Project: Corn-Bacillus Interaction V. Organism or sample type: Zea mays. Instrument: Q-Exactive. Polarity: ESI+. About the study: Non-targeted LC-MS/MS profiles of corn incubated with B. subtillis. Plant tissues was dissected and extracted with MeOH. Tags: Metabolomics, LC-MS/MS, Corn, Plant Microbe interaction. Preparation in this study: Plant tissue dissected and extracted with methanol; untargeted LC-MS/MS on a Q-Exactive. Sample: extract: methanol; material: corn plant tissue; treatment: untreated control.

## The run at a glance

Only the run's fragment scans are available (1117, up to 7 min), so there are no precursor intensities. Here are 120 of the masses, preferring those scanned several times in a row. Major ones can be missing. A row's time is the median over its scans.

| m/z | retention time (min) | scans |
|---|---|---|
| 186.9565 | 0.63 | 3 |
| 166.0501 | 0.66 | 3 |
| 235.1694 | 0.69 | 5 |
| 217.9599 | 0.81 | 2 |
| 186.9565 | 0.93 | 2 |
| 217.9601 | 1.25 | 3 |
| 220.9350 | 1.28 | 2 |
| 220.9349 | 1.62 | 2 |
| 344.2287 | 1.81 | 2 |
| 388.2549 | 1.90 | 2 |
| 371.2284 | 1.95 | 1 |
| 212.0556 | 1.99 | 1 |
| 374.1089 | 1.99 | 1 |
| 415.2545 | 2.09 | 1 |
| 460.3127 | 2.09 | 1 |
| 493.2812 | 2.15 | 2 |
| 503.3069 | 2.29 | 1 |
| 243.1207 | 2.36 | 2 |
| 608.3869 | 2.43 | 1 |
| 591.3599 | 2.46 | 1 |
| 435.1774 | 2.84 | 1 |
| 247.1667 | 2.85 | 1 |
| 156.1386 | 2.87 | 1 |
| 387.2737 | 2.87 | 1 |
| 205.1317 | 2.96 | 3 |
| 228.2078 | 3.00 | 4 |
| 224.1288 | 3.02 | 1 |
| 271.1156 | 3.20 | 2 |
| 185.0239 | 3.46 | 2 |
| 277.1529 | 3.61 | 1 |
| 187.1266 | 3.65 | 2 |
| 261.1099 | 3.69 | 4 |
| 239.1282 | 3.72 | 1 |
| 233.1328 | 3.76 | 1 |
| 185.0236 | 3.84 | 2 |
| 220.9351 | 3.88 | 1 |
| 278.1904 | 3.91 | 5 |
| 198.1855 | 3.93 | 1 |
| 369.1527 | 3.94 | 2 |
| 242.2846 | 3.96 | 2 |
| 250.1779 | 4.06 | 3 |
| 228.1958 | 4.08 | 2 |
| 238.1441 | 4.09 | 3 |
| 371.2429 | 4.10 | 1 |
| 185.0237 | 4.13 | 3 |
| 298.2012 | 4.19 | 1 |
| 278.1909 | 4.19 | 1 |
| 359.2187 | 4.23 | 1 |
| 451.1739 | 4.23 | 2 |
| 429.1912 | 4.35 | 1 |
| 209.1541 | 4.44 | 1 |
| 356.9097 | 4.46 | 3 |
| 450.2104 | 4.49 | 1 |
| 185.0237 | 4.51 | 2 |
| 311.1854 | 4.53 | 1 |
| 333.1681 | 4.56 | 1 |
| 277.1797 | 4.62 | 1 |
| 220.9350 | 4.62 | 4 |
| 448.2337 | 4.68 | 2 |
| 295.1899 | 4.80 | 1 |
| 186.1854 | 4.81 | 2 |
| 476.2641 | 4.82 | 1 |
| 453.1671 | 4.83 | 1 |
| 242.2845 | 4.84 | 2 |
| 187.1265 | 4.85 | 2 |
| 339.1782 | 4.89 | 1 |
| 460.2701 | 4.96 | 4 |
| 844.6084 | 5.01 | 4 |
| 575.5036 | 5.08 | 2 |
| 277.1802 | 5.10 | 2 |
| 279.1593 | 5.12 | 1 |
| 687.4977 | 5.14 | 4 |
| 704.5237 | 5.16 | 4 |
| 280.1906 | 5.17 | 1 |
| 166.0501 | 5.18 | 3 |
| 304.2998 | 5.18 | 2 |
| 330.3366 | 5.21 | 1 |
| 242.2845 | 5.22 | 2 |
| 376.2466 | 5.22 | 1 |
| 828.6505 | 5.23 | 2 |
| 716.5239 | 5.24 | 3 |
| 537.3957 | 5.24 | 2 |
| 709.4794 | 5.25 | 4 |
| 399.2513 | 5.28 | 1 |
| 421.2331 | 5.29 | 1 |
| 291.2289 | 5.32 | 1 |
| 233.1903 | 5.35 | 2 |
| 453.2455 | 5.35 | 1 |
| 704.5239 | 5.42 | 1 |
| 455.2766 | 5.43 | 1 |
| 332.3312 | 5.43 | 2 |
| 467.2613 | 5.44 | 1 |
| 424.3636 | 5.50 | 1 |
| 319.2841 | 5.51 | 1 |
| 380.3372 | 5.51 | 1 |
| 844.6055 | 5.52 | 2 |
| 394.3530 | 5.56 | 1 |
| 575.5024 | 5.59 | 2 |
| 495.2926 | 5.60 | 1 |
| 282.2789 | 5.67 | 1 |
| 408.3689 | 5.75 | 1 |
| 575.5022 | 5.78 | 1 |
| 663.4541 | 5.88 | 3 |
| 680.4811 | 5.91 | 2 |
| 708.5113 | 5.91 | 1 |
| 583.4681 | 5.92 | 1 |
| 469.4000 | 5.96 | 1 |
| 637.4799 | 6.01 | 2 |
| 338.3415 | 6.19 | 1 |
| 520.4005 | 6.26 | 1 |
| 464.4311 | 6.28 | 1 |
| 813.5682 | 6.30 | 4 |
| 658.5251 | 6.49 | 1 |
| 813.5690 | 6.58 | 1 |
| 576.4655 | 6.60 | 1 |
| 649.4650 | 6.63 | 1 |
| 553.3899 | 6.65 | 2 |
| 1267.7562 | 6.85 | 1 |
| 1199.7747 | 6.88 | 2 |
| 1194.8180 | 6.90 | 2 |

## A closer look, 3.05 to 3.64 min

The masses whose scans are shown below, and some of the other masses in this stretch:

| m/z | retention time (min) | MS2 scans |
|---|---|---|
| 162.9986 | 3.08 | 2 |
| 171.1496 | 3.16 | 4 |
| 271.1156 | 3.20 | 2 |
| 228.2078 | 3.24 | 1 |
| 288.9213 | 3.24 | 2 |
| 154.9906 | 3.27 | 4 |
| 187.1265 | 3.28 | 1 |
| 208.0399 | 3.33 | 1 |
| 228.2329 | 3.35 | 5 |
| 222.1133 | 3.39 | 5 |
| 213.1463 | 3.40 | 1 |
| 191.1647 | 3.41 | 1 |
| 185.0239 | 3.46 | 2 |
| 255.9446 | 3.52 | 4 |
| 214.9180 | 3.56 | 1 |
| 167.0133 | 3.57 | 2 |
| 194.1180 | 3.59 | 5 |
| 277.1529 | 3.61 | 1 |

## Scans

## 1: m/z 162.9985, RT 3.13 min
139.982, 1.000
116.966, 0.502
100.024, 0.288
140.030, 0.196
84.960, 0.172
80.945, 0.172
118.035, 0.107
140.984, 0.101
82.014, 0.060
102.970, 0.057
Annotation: Likely inorganic or metal-containing ion. A better scan would help confirm this.

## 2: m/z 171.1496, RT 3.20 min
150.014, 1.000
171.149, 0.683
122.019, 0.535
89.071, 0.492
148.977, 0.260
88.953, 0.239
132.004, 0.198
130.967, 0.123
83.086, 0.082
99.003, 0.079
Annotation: Ion formula probably C9H19N2O+. The call may need more than this one scan. Some main peaks are unassigned, so the spectrum may be mixed.

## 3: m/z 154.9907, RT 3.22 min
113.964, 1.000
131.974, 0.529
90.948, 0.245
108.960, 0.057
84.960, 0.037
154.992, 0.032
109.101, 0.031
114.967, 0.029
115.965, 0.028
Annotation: Likely inorganic or metal-containing ion.

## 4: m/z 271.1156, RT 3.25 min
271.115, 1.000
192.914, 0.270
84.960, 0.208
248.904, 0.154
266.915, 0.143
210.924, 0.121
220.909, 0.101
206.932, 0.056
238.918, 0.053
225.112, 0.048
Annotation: Likely inorganic or metal-containing ion.

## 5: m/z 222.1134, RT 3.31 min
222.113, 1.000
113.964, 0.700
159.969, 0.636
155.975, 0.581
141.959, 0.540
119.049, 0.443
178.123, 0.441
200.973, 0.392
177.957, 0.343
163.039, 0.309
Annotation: The ion is C12H16NO3+. A better scan would help confirm this. Some main peaks are unassigned, so the spectrum may be mixed.

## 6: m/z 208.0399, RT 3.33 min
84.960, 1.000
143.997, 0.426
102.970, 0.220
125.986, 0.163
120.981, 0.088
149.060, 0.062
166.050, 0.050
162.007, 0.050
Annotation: Likely calcium adduct ion: CaC7H10N3O2+.

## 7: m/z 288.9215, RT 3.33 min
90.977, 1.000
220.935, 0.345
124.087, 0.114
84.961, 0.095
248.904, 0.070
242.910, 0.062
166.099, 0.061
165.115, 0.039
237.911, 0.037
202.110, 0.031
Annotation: Likely inorganic or metal-containing ion.

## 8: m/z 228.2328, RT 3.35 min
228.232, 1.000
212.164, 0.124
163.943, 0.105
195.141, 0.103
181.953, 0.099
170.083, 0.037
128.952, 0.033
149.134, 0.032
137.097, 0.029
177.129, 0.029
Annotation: Ion formula probably C14H30NO+. A better scan would help confirm this.

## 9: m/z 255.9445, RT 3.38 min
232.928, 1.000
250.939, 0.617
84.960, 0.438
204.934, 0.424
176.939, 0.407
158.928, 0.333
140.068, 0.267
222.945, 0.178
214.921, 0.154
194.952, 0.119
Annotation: Likely inorganic or metal-containing ion.

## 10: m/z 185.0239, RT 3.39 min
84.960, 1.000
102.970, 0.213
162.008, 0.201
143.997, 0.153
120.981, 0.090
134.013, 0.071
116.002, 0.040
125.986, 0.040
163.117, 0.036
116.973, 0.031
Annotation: Likely calcium adduct ion: CaC5H9N2O3+.

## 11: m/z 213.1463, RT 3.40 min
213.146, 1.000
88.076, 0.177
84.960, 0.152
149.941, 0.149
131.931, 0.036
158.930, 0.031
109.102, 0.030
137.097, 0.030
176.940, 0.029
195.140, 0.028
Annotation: No formula scored well. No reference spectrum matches.

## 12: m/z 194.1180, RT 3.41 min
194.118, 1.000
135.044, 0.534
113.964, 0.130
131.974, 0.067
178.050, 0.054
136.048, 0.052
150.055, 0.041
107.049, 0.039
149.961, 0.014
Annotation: Ion formula probably C11H16NO2+.
Annotated peaks: m/z 107.049 C7H7O+ | m/z 135.044 C8H7O2+ | m/z 150.055 C8H8NO2+ | m/z 194.118 C11H16NO2+ (precursor)

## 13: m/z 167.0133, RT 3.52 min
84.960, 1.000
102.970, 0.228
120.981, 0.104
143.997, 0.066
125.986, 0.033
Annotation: Likely inorganic or metal-containing ion.

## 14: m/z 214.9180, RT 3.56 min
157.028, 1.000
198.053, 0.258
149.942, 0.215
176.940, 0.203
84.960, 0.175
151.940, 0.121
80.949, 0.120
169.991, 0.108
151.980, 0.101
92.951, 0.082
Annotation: Likely inorganic or metal-containing ion. A better scan would help confirm this.

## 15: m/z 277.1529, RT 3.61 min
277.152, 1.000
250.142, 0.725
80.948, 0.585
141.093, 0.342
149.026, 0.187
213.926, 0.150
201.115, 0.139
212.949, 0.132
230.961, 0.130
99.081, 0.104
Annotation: Losses from the precursor: HCN to 250.142. No formula scored well. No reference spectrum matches.

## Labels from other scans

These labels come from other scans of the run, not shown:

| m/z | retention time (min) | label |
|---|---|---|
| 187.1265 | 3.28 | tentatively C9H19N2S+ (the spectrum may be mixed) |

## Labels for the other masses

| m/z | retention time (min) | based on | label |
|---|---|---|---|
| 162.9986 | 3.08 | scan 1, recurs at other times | probably an inorganic or metal-containing ion (perhaps background, or a peak's tail) |
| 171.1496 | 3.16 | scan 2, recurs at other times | tentatively C9H19N2O+ (the spectrum may be mixed) (perhaps background, or a peak's tail) |
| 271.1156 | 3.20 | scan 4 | probably an inorganic or metal-containing ion |
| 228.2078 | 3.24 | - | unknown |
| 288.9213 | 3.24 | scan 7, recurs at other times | probably an inorganic or metal-containing ion (perhaps background, or a peak's tail) |
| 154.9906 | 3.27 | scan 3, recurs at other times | probably an inorganic or metal-containing ion (perhaps background, or a peak's tail) |
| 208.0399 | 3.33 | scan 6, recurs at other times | probably a calcium adduct ion (perhaps background, or a peak's tail) |
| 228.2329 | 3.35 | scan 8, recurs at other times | tentatively C14H30NO+ (perhaps background, or a peak's tail) |
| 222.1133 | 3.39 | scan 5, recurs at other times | probably C12H16NO3+ (the spectrum may be mixed) (perhaps background, or a peak's tail) |
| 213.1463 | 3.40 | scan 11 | unknown |
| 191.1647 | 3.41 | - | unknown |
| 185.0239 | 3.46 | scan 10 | probably a calcium adduct ion |
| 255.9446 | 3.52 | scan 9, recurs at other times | probably an inorganic or metal-containing ion (perhaps background, or a peak's tail) |
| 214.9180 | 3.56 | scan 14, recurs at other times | probably an inorganic or metal-containing ion (perhaps background, or a peak's tail) |
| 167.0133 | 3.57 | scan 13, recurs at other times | probably an inorganic or metal-containing ion (perhaps background, or a peak's tail) |
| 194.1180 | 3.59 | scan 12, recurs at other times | tentatively C11H16NO2+ (perhaps background, or a peak's tail) |
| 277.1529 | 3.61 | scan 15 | unknown |